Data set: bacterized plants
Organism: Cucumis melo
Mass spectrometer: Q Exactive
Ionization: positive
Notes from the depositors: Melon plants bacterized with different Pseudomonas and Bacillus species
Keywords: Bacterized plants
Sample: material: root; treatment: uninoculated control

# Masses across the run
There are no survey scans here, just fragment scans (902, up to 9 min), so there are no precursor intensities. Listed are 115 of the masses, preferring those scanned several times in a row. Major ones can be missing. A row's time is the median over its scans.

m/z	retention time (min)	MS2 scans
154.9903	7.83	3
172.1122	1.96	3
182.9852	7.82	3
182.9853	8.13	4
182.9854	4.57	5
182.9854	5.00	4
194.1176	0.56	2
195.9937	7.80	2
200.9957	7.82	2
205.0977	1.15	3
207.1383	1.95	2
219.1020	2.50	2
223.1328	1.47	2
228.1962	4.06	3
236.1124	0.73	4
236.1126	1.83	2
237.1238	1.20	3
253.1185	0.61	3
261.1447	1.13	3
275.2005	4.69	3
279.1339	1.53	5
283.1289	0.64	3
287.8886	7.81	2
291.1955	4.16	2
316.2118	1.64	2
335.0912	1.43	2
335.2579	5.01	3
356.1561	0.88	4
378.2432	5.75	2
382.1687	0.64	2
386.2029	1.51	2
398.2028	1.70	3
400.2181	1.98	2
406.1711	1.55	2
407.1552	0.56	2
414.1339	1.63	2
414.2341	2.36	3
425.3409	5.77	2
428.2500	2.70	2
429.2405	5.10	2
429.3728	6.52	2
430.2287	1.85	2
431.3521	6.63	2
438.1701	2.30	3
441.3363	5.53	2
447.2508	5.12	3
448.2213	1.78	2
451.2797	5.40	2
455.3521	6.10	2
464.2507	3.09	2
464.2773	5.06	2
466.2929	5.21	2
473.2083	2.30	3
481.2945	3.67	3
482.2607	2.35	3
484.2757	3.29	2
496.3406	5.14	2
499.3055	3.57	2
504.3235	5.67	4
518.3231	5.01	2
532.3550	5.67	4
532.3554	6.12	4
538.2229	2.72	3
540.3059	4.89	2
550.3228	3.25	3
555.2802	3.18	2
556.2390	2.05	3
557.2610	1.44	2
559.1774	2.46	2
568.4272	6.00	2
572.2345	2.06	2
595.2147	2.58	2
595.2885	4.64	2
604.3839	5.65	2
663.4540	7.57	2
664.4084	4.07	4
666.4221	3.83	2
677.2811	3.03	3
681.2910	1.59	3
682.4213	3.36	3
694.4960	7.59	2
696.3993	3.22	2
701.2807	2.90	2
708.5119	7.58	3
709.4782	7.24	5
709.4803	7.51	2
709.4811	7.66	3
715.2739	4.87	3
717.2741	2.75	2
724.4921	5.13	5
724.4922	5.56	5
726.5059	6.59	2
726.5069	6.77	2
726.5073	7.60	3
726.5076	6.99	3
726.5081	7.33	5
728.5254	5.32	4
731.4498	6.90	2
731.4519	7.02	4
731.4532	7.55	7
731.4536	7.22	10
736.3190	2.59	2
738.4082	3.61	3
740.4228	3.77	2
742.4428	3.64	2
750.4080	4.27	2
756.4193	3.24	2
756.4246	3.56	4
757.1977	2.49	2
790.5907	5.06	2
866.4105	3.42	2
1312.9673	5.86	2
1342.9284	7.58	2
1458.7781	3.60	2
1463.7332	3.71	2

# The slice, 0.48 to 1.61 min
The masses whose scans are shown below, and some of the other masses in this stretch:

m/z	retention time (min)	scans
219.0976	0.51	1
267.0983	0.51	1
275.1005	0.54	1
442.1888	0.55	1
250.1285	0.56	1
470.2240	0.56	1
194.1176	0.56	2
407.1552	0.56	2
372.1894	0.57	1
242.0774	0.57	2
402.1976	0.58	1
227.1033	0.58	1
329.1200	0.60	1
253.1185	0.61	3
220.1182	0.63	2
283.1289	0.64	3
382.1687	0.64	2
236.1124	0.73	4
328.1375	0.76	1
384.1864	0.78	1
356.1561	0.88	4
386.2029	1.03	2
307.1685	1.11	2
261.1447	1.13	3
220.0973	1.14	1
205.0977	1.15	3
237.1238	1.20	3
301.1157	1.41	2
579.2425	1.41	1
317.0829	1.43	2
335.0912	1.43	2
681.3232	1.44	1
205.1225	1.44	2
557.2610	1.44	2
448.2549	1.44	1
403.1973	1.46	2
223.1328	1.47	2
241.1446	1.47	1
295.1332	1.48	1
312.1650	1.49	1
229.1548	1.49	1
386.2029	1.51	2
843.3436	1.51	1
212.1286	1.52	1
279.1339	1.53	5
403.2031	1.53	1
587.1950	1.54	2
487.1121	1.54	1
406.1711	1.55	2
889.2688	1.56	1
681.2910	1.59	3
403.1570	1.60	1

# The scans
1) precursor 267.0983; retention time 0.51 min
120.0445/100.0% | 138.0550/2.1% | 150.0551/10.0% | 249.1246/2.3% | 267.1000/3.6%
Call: Best structure, with high confidence: Aminobenzoyl-glutamate, Nc1ccc(C(=O)NC(CCC(=O)O)C(=O)O)cc1 (C12H14N2O5, [M+H]+). Likely class: Carboxylic acids and derivatives.
Possible structures for C12H14N2O5 [M+H]+ (probability): 0.93 Aminobenzoyl-glutamate, Nc1ccc(C(=O)NC(CCC(=O)O)C(=O)O)cc1 | 0.07 none of these
Peaks: m/z 120.0445 C7H6NO+ (*C(=O)c1ccc(N)cc1) | m/z 150.0551 C8H8NO2+ (C4H7NO3 lost) | m/z 267.1000 precursor

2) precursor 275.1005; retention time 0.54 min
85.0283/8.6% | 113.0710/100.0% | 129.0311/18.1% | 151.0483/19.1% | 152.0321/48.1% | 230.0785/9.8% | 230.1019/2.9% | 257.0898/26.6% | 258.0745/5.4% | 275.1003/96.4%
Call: Best ion formula, uncertain: C12H16N2NaO4+.
Possible structures for C12H16N2O4 [M+Na]+ (probability): 0.21 NC(CCC(=O)NCc1ccccc1O)C(=O)O | 0.10 NC(CCC(=O)NCc1ccc(O)cc1)C(=O)O | 0.69 none of these
Peaks: m/z 85.0283 C4H5O2+ (C8H11N2NaO2 lost) | m/z 113.0710 C5H9N2O+ (C7H7NaO3 lost) | m/z 129.0311 C7H6NaO+ (C5H10N2O3 lost) | m/z 151.0483 C5H8N2NaO2+ (C7H8O2 lost) | m/z 152.0321 C5H7NNaO3+ (C7H9NO lost) | m/z 230.0785 C11H13NNaO3+ (CH3NO lost) | m/z 257.0898 C12H14N2NaO3+ (H2O lost) | m/z 258.0745 C12H13NNaO4+ (NH3 lost) | m/z 275.1003 precursor

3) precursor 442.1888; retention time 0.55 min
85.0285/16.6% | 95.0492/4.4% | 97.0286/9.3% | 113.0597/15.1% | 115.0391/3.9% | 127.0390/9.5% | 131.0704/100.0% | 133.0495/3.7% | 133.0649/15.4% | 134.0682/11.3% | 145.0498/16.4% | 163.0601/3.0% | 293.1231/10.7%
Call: Ion C17H32NO12+, likely [M+NH4]+ of C17H28O12; structure open.
Peaks: m/z 85.0285 C4H5O2+ | m/z 95.0492 C6H7O+ | m/z 97.0286 C5H5O2+ | m/z 113.0597 C6H9O2+ | m/z 127.0390 C6H7O3+ | m/z 131.0704 C6H11O3+ | m/z 133.0649 C9H9O+ | m/z 145.0498 C6H9O4+ | m/z 293.1231 C12H21O8+ (C5H11NO4 lost)

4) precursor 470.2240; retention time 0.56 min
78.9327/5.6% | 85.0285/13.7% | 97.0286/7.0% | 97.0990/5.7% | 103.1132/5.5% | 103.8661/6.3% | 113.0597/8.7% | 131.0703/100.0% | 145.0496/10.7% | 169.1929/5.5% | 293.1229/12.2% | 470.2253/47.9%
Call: Ion C19H36NO12+, likely [M+NH4]+ of C19H32O12; structure open.
Peaks: m/z 85.0285 C4H5O2+ | m/z 97.0286 C5H5O2+ | m/z 113.0597 C6H9O2+ | m/z 131.0703 C6H11O3+ | m/z 145.0496 C6H9O4+ | m/z 293.1229 C12H21O8+ (C7H15NO4 lost) | m/z 470.2253 precursor

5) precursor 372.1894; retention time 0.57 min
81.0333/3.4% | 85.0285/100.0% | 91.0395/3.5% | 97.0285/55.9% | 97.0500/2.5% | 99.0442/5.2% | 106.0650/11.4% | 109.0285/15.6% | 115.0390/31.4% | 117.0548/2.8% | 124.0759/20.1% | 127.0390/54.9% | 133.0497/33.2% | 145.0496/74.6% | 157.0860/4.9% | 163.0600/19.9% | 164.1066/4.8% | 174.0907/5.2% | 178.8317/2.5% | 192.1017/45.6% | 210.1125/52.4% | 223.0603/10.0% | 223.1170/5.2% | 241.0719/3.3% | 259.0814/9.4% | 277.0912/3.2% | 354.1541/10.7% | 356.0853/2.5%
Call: Low-mass fragments fit 115.0390 C5H7O3+, 106.0650 C7H8N+, 85.0285 C4H5O2+.

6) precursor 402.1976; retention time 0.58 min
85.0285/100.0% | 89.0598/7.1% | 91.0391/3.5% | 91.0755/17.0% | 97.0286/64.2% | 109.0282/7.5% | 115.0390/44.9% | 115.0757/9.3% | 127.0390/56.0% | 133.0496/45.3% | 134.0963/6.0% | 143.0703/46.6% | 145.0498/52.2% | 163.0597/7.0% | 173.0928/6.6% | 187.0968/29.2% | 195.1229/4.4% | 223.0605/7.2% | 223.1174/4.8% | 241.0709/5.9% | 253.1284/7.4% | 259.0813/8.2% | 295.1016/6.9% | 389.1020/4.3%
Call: Ion C15H32NO11+, likely [M+NH4]+ of C15H28O11; structure open.
Peaks: m/z 85.0285 C4H5O2+ | m/z 89.0598 C4H9O2+ | m/z 91.0755 C4H11O2+ | m/z 97.0286 C5H5O2+ | m/z 109.0282 C6H5O2+ | m/z 115.0390 C5H7O3+ | m/z 115.0757 C6H11O2+ | m/z 127.0390 C6H7O3+ | m/z 133.0496 C5H9O4+ | m/z 143.0703 C7H11O3+ | m/z 145.0498 C6H9O4+ | m/z 163.0597 C6H11O5+ | m/z 187.0968 C9H15O4+ | m/z 195.1229 C8H19O5+ | m/z 223.1174 C9H19O6+ (C6H13NO5 lost) | m/z 253.1284 C10H21O7+ (C5H11NO4 lost)

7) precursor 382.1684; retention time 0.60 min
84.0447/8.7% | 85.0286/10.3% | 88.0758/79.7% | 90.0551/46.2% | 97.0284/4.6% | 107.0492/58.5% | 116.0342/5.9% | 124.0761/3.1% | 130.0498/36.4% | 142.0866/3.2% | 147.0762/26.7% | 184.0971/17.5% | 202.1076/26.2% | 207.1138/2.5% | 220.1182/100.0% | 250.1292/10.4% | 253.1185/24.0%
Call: Tentatively CC(C)(COC1OC(CO)C(O)C(O)C1O)C(O)C(=O)NCCC(=O)O or a related isomer (C15H27NO10, [M+H]+). Likely class: Fatty Acyls.
Possible structures for C15H27NO10 [M+H]+ (probability): 0.15 CC(C)(COC1OC(CO)C(O)C(O)C1O)C(O)C(=O)NCCC(=O)O | 0.85 none of these
Peaks: m/z 84.0447 C4H6NO+ | m/z 85.0286 C4H5O2+ | m/z 88.0758 C4H10NO+ | m/z 90.0551 C3H8NO2+ | m/z 97.0284 C5H5O2+ | m/z 107.0492 C7H7O+ | m/z 116.0342 C4H6NO3+ | m/z 130.0498 C5H8NO3+ | m/z 184.0971 C9H14NO3+ (C6H14O7 lost) | m/z 202.1076 C9H16NO4+ (C6H12O6 lost) | m/z 220.1182 C9H18NO5+ (C6H10O5 lost) | m/z 250.1292 C10H20NO6+ (C5H8O4 lost)

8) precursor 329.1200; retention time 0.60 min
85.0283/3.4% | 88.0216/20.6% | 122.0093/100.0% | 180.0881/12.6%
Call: Tentative formulas, best first: C11H25N2O5S2+ 0.29.

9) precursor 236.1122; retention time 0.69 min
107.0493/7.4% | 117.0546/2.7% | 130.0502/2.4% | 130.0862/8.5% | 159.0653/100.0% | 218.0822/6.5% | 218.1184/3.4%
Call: [M+NH4]+ of C9H14O6, probably triacetin, CC(=O)OCC(COC(C)=O)OC(C)=O.
Possible structures for C9H14O6 [M+NH4]+ (probability): 0.80 triacetin, CC(=O)OCC(COC(C)=O)OC(C)=O | 0.04 1,1-diacetyloxypropan-2-yl acetate, CC(=O)OC(C)C(OC(C)=O)OC(C)=O | 0.16 none of these
Peaks: m/z 107.0493 C7H7O+ | m/z 159.0653 C7H11O4+ (C2H7NO2 lost)

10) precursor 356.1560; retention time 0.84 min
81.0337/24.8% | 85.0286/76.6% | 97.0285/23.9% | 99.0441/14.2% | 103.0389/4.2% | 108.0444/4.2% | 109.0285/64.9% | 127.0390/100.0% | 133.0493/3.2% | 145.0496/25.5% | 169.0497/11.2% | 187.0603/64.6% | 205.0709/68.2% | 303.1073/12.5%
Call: Ion C13H26NO10+, likely [M+NH4]+ of C13H22O10; structure open.
Peaks: m/z 81.0337 C5H5O+ | m/z 85.0286 C4H5O2+ | m/z 97.0285 C5H5O2+ | m/z 99.0441 C5H7O2+ | m/z 103.0389 C4H7O3+ | m/z 109.0285 C6H5O2+ | m/z 127.0390 C6H7O3+ | m/z 145.0496 C6H9O4+ | m/z 169.0497 C8H9O4+ | m/z 187.0603 C8H11O5+ | m/z 205.0709 C8H13O6+ (C5H13NO4 lost) | m/z 303.1073 C13H19O8+ (2 H2O + NH3 lost)

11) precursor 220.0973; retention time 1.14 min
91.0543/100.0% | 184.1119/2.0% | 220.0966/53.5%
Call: Best ion formula, uncertain: C12H14NO3+. A better scan would help confirm this.
Peaks: m/z 91.0543 C7H7+ (C5H7NO3 lost) | m/z 220.0966 precursor

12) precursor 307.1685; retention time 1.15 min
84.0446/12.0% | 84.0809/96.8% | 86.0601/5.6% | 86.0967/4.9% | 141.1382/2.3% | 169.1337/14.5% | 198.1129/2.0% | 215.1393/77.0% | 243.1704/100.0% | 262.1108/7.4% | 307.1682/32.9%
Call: Tentative formulas, best first: C13H27N2O4S+ 0.81. The first would be C13H26N2O4S as [M+H]+. If C13H27N2O4S+: peaks explained: 262.1108 C11H20NO4S+, 243.1704 C12H23N2O3+, 215.1393 C10H19N2O3+, 169.1337 C9H17N2O+, 86.0967 C5H12N+, 86.0601 C4H8NO+, 84.0809 C5H10N+, 84.0446 C4H6NO+.

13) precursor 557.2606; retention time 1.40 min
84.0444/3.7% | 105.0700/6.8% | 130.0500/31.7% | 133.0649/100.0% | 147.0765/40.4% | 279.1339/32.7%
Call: The ion is C28H37N4O8+. Likely class: Carboxylic acids and derivatives.
Possible structures for C14H18N2O4 [2M+H]+ (probability): 0.12 NC(CCC(=O)NC1CCOc2ccccc21)C(=O)O (in silico) | 0.06 NC(=O)CCC(NCC=Cc1ccc(O)cc1)C(=O)O (in silico) | 0.82 none of these
Peaks: m/z 105.0700 C8H9+ | m/z 130.0500 C5H8NO3+ | m/z 133.0649 C9H9O+ | m/z 147.0765 C5H11N2O3+ | m/z 279.1339 C14H19N2O4+

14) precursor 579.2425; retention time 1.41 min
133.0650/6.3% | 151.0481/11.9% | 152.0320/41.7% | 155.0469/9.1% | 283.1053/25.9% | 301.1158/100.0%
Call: The ion is C28H36N4NaO8+. This ion alone may not settle the call.
Peaks: m/z 133.0650 C9H9O+ | m/z 151.0481 C5H8N2NaO2+ | m/z 152.0320 C5H7NNaO3+ | m/z 155.0469 C9H8NaO+

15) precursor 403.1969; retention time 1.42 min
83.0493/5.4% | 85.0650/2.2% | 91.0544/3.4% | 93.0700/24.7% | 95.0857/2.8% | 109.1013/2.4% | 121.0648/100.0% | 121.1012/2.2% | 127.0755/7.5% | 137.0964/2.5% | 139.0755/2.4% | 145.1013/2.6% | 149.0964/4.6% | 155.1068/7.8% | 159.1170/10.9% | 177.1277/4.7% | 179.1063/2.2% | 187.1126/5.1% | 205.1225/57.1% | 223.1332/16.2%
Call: Ion C19H31O9+, likely [M+H]+ of C19H30O9; structure open.
Peaks: m/z 83.0493 C5H7O+ | m/z 93.0700 C7H9+ | m/z 121.0648 C8H9O+ | m/z 127.0755 C7H11O2+ | m/z 149.0964 C10H13O+ | m/z 155.1068 C9H15O2+ | m/z 159.1170 C12H15+ | m/z 177.1277 C12H17O+ | m/z 187.1126 C13H15O+ | m/z 205.1225 C13H17O2+ (C6H14O7 lost) | m/z 223.1332 C13H19O3+ (C6H12O6 lost)

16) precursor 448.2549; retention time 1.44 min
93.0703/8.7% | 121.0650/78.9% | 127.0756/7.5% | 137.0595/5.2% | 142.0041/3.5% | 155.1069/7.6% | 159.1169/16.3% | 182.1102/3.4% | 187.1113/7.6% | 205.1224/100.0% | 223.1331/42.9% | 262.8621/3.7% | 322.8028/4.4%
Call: Best ion formula, uncertain: C21H38NO9+.
Peaks: m/z 93.0703 C7H9+ | m/z 121.0650 C8H9O+ | m/z 127.0756 C7H11O2+ | m/z 137.0595 C8H9O2+ | m/z 155.1069 C9H15O2+ | m/z 159.1169 C12H15+ | m/z 187.1113 C13H15O+ | m/z 205.1224 C13H17O2+ | m/z 223.1331 C13H19O3+

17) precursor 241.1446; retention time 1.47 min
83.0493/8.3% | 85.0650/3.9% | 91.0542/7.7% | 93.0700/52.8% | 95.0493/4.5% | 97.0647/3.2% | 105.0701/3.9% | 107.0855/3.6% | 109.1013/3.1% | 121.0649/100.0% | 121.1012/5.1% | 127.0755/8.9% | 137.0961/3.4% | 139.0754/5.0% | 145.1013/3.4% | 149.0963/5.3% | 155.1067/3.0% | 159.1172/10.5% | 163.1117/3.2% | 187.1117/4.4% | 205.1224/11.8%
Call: Ion C13H21O4+, likely [M+H]+ of C13H20O4; structure open.
Peaks: m/z 83.0493 C5H7O+ (C8H14O3 lost) | m/z 91.0542 C7H7+ (C6H14O4 lost) | m/z 93.0700 C7H9+ (C6H12O4 lost) | m/z 95.0493 C6H7O+ (C7H14O3 lost) | m/z 121.0649 C8H9O+ (C5H12O3 lost) | m/z 121.1012 C9H13+ (C4H8O4 lost) | m/z 127.0755 C7H11O2+ (C6H10O2 lost) | m/z 139.0754 C8H11O2+ (C5H10O2 lost) | m/z 149.0963 C10H13O+ (C3H8O3 lost) | m/z 159.1172 C12H15+ | m/z 187.1117 C13H15O+ (3 H2O lost) | m/z 205.1224 C13H17O2+ (2 H2O lost)

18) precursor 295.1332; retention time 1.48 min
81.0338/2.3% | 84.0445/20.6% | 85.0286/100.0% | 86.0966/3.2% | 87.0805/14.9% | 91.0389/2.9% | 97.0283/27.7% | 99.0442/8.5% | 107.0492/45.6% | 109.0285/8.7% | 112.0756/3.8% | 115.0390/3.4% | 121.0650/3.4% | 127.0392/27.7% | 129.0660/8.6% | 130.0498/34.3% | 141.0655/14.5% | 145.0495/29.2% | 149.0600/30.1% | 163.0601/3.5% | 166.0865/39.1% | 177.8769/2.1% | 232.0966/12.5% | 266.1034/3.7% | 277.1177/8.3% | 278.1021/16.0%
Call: Tentative formulas, best first: C11H23N2O5S+ 0.10. Low-mass fragments fit 130.0498 C5H8NO3+, 129.0660 C5H9N2O2+, 85.0286 C4H5O2+, 84.0445 C4H6NO+. Often a marker: 84.0445 (glutamate or glutamine fragment); isomers are possible.

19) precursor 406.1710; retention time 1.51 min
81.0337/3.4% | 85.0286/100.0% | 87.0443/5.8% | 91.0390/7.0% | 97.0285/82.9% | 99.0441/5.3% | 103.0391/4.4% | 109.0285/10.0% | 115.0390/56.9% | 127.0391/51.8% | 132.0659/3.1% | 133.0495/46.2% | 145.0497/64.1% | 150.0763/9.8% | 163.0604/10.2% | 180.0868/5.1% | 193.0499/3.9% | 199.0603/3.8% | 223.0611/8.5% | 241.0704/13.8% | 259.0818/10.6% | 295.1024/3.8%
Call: Ion C17H28NO10+, likely [M+NH4]+ of C17H24O10; structure open.
Possible structures for C17H24O10 [M+NH4]+ (probability): 0.43 OC1COC(OCC2OC(Oc3ccccc3)C(O)C(O)C2O)C(O)C1O | 0.22 OCC1OC(OCC2OC(Oc3ccccc3)C(O)C(O)C2O)C(O)C1O | 0.04 OCC1(O)COC(OCC2OC(Oc3ccccc3)C(O)C(O)C2O)C1O | 0.31 none of these
Peaks: m/z 85.0286 C4H5O2+ | m/z 87.0443 C4H7O2+ | m/z 91.0390 C3H7O3+ | m/z 97.0285 C5H5O2+ | m/z 99.0441 C5H7O2+ | m/z 103.0391 C4H7O3+ | m/z 109.0285 C6H5O2+ | m/z 115.0390 C5H7O3+ | m/z 127.0391 C6H7O3+ | m/z 133.0495 C5H9O4+ | m/z 145.0497 C6H9O4+ | m/z 150.0763 C5H12NO4+ | m/z 163.0604 C6H11O5+ | m/z 180.0868 C6H14NO5+ | m/z 223.0611 C11H11O5+ | m/z 241.0704 C11H13O6+ (C6H15NO4 lost) | m/z 259.0818 C11H15O7+ (C6H13NO3 lost)

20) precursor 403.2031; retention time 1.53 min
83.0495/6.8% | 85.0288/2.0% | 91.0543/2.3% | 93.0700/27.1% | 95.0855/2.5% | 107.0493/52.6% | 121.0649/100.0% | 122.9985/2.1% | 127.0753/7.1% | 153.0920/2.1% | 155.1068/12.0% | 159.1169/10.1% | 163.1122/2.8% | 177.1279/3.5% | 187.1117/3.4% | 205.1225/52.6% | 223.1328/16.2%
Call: Tentative formulas, best first: C23H32O4P+ 0.54; C25H27N2O3+ 0.14. The first would be C23H31O4P as [M+H]+. If C23H32O4P+: assigned product ions: 159.1169 C12H15+, 121.0649 C8H9O+, 107.0493 C7H7O+, 93.0700 C7H9+, 83.0495 C5H7O+.

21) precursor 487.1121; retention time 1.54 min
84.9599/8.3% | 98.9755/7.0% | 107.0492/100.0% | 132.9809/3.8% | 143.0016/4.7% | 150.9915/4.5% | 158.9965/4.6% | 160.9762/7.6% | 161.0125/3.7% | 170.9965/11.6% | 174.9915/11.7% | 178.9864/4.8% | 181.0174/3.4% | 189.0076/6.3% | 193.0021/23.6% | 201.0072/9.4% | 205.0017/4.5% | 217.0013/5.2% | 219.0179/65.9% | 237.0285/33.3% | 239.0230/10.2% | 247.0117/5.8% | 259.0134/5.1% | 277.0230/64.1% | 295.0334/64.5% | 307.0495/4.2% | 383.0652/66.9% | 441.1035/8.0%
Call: Tentative formulas, best first: C18H23N4O10S+ 0.12; C20H24ClN2O10+ 0.11.

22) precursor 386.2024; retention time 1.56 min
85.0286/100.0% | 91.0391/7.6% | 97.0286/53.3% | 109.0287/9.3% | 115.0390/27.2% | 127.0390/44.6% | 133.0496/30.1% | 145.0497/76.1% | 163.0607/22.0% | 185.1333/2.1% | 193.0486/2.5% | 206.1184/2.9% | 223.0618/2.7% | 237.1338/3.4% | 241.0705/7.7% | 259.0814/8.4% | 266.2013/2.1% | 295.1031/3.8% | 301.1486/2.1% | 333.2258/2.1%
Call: Ion C15H32NO10+, likely [M+NH4]+ of C15H28O10; structure open.
Possible structures for C15H28O10 [M+NH4]+ (probability): 0.07 CCCCOC1OC(COC2OCC(O)C(O)C2O)C(O)C(O)C1O (in silico) | 0.05 CCC(C)OC1OC(COC2OCC(O)C(O)C2O)C(O)C(O)C1O (in silico) | 0.04 CC(C)COC1OC(COC2OCC(O)C(O)C2O)C(O)C(O)C1O (in silico) | 0.84 none of these
Peaks: m/z 85.0286 C4H5O2+ | m/z 91.0391 C3H7O3+ | m/z 97.0286 C5H5O2+ | m/z 109.0287 C6H5O2+ | m/z 115.0390 C5H7O3+ | m/z 127.0390 C6H7O3+ | m/z 133.0496 C5H9O4+ | m/z 145.0497 C6H9O4+ | m/z 163.0607 C6H11O5+

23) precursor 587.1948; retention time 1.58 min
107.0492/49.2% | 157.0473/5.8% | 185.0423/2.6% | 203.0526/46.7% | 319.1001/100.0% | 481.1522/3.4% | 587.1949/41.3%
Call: Ion C24H36NaO15+, likely [M+Na]+ of C24H36O15; structure open. Likely class: Fatty Acyls.
Possible structures for C24H36O15 [M+Na]+ (probability): 0.45 CC(C)(OC1OC(CO)C(O)C(O)C1O)C(O)C(=O)OCc1ccc(OC2OC(CO)C(O)C(O)C2O)cc1 | 0.03 CC(C)(O)C(OC1OC(CO)C(O)C(O)C1O)C(=O)OCc1ccc(OC2OC(CO)C(O)C(O)C2O)cc1 (in silico) | 0.52 none of these
Peaks: m/z 107.0492 C7H7O+ | m/z 157.0473 C5H10NaO4+ | m/z 203.0526 C6H12NaO6+ | m/z 319.1001 C11H20NaO9+ | m/z 587.1949 precursor

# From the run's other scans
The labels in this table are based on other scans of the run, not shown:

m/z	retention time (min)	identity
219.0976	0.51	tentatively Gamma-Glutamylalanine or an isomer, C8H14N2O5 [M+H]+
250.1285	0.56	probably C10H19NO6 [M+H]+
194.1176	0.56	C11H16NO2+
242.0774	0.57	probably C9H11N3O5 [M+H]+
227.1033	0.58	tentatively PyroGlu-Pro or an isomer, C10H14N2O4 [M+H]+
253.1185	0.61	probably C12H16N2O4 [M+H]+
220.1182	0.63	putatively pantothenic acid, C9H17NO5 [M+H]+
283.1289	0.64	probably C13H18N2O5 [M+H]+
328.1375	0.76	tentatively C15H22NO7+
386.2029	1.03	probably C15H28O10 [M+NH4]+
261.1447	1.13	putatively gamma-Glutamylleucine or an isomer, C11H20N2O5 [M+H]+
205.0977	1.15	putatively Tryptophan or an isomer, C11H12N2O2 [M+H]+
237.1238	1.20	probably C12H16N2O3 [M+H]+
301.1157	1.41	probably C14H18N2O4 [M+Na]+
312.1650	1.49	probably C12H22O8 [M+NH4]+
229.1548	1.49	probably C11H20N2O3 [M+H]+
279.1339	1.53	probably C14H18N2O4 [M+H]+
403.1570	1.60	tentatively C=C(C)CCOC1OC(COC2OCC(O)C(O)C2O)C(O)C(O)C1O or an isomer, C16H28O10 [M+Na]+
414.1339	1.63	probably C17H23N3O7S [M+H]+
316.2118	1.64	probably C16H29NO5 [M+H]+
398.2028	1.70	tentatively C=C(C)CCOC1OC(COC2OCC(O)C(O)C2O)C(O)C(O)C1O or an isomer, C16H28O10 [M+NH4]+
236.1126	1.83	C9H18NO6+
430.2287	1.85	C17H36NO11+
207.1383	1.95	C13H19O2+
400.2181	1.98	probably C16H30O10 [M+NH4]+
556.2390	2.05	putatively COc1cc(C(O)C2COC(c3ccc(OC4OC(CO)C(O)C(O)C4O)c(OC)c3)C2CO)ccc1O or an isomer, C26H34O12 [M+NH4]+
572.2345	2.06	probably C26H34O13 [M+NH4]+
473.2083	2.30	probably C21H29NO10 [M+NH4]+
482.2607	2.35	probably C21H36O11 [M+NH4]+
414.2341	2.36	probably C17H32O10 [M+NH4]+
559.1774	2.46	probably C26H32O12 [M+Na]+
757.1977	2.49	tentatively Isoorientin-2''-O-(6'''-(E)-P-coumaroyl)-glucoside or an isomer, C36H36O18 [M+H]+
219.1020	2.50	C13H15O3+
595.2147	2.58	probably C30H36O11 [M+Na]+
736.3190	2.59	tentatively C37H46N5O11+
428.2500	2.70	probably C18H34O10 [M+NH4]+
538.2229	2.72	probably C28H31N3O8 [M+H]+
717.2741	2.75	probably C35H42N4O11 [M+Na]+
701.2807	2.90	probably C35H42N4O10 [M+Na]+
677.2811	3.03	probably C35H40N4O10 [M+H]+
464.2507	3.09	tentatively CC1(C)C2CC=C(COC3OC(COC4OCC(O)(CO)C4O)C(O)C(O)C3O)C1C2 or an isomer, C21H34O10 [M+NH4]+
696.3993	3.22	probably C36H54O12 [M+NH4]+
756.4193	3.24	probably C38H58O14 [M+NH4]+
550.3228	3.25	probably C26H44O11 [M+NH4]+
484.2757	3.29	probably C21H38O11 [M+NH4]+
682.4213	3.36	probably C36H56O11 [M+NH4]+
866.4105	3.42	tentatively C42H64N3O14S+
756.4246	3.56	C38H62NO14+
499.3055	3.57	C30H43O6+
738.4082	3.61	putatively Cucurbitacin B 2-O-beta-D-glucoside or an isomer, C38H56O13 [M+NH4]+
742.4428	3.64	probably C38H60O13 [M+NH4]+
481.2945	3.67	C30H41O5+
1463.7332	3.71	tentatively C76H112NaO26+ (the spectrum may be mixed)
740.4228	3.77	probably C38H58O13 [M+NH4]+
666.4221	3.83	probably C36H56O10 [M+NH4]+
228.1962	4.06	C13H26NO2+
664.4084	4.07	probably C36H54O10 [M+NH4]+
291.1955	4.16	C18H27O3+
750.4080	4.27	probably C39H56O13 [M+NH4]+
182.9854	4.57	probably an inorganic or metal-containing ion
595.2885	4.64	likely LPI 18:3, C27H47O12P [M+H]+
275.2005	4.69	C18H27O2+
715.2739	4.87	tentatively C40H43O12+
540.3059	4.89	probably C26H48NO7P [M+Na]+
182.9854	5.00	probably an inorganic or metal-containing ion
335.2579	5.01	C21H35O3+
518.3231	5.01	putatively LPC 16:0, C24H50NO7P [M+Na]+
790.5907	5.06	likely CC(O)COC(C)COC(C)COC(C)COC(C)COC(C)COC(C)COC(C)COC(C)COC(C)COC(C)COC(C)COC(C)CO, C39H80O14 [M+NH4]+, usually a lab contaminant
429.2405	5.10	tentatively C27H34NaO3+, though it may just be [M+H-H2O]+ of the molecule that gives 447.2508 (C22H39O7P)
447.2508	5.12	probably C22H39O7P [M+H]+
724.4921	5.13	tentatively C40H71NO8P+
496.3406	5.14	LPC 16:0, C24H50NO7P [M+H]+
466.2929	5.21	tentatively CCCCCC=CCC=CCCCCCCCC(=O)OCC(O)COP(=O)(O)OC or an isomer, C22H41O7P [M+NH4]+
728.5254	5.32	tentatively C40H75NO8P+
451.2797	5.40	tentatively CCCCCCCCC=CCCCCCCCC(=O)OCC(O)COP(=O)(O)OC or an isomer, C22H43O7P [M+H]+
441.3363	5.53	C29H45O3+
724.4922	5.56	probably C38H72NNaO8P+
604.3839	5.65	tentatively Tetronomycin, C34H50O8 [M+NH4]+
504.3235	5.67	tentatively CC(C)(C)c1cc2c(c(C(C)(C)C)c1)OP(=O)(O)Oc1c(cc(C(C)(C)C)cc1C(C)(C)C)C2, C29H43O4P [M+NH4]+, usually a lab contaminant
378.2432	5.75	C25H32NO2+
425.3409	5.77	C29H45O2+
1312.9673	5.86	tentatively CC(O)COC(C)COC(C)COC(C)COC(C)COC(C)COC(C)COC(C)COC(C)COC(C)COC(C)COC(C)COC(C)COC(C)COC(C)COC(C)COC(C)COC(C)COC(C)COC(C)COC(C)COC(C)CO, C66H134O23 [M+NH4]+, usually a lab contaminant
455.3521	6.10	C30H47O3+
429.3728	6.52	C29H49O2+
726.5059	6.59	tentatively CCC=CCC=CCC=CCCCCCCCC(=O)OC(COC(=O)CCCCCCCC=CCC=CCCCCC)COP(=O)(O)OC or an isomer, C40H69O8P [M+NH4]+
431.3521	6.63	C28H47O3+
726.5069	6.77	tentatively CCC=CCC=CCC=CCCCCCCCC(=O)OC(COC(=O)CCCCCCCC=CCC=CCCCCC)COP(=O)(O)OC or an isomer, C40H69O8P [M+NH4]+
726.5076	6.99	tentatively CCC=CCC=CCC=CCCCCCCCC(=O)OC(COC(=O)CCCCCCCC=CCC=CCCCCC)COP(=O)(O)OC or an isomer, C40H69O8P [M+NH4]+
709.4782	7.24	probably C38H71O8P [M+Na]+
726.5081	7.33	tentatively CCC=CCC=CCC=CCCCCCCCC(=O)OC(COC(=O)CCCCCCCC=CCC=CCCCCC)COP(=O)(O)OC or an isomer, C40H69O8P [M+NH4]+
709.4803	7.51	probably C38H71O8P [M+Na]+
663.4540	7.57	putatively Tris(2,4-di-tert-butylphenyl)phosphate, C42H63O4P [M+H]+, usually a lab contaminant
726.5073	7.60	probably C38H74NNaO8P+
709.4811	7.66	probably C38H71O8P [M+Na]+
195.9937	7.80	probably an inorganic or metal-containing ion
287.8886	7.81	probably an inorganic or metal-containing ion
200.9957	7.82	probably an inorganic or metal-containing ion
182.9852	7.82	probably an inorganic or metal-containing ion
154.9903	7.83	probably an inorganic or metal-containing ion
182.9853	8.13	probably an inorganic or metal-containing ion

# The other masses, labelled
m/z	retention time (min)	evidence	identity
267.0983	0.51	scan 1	Aminobenzoyl-glutamate, C12H14N2O5 [M+H]+
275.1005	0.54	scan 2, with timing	probably [M+Na]+ of the molecule that gives 253.1185 (C12H16N2O4)
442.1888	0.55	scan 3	probably C17H28O12 [M+NH4]+
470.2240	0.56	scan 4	probably C19H32O12 [M+NH4]+
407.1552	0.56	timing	probably [M+Na]+ of the molecule that gives 402.1976 (C15H28O11)
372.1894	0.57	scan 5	not assigned
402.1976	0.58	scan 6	probably C15H28O11 [M+NH4]+
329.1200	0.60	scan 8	not assigned
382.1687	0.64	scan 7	tentatively CC(C)(COC1OC(CO)C(O)C(O)C1O)C(O)C(=O)NCCC(=O)O or an isomer, C15H27NO10 [M+H]+
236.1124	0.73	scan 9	likely triacetin, C9H14O6 [M+NH4]+
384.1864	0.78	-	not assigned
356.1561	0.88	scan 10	probably C13H22O10 [M+NH4]+
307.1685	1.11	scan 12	not assigned
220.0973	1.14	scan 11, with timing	probably [M+H-NH3]+ of the molecule that gives 237.1238 (C12H16N2O3)
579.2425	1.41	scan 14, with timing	probably [2M+Na]+ of the molecule that gives 301.1157 (C14H18N2O4)
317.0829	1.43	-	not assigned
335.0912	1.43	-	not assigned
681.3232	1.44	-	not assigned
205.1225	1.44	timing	probably [M+H-2H2O]+ of the molecule that gives 241.1446 (C13H20O4)
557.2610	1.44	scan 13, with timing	probably [2M+H]+ of the molecule that gives 279.1339 (C14H18N2O4)
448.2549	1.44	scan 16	tentatively C21H38NO9+
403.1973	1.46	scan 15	probably C19H30O9 [M+H]+
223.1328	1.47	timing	probably [M+H-H2O]+ of the molecule that gives 241.1446 (C13H20O4)
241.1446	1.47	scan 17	probably C13H20O4 [M+H]+
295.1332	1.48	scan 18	not assigned
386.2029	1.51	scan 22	probably C15H28O10 [M+NH4]+
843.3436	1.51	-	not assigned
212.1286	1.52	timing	probably [M+H-NH3]+ of the molecule that gives 229.1548 (C11H20N2O3)
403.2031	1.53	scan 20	not assigned
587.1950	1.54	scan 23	probably C24H36O15 [M+Na]+
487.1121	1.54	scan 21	not assigned
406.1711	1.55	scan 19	probably C17H24O10 [M+NH4]+
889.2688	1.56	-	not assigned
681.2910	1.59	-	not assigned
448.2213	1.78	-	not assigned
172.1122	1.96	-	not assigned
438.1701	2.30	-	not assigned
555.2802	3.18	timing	probably [M+Na]+ of the molecule that gives 550.3228 (C26H44O11)
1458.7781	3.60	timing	probably [2M+NH4]+ of the molecule that gives 738.4082 (putatively Cucurbitacin B 2-O-beta-D-glucoside or an isomer)
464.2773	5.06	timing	probably [M+NH4]+ of the molecule that gives 447.2508 (C22H39O7P)
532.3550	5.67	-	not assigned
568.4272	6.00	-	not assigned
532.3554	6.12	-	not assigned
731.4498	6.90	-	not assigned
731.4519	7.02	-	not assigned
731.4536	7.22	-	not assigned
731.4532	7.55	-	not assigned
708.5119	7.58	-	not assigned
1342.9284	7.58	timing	probably [2M+NH4]+ of the molecule that gives 663.4540 (putatively Tris(2,4-di-tert-butylphenyl)phosphate), usually a lab contaminant
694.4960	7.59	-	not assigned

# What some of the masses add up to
- At 0.58 min, 2 masses probably come from one molecule, C15H28O11: 402.1976 [M+NH4]+ and 407.1552 [M+Na]+.
- At 0.61 min, 2 masses probably come from one molecule, C12H16N2O4: 253.1185 [M+H]+ and 275.1005 [M+Na]+.
- At 1.20 min, 2 masses probably come from one molecule, C12H16N2O3: 237.1238 [M+H]+ and 220.0973 [M+H-NH3]+.
- At 1.41 min, 2 masses probably come from one molecule, C14H18N2O4: 301.1157 [M+Na]+ and 579.2425 [2M+Na]+.
- At 1.47 min, 3 masses probably come from one molecule, C13H20O4: 241.1446 [M+H]+, 223.1328 [M+H-H2O]+ and 205.1225 [M+H-2H2O]+.
- At 1.49 min, 2 masses probably come from one molecule, C11H20N2O3: 229.1548 [M+H]+ and 212.1286 [M+H-NH3]+.
- At 1.53 min, 2 masses probably come from one molecule, C14H18N2O4: 279.1339 [M+H]+ and 557.2610 [2M+H]+.
- At 3.25 min, 2 masses probably come from one molecule, C26H44O11: 550.3228 [M+NH4]+ and 555.2802 [M+Na]+.
- At 3.61 min, 2 masses probably come from one molecule, putatively Cucurbitacin B 2-O-beta-D-glucoside or an isomer (C38H56O13): 738.4082 [M+NH4]+ and 1458.7781 [2M+NH4]+.
- At 5.12 min, 2 masses probably come from one molecule, C22H39O7P: 447.2508 [M+H]+ and 464.2773 [M+NH4]+.
- At 7.57 min, 2 masses probably come from one molecule, putatively Tris(2,4-di-tert-butylphenyl)phosphate (C42H63O4P), usually a lab contaminant: 663.4540 [M+H]+ and 1342.9284 [2M+NH4]+.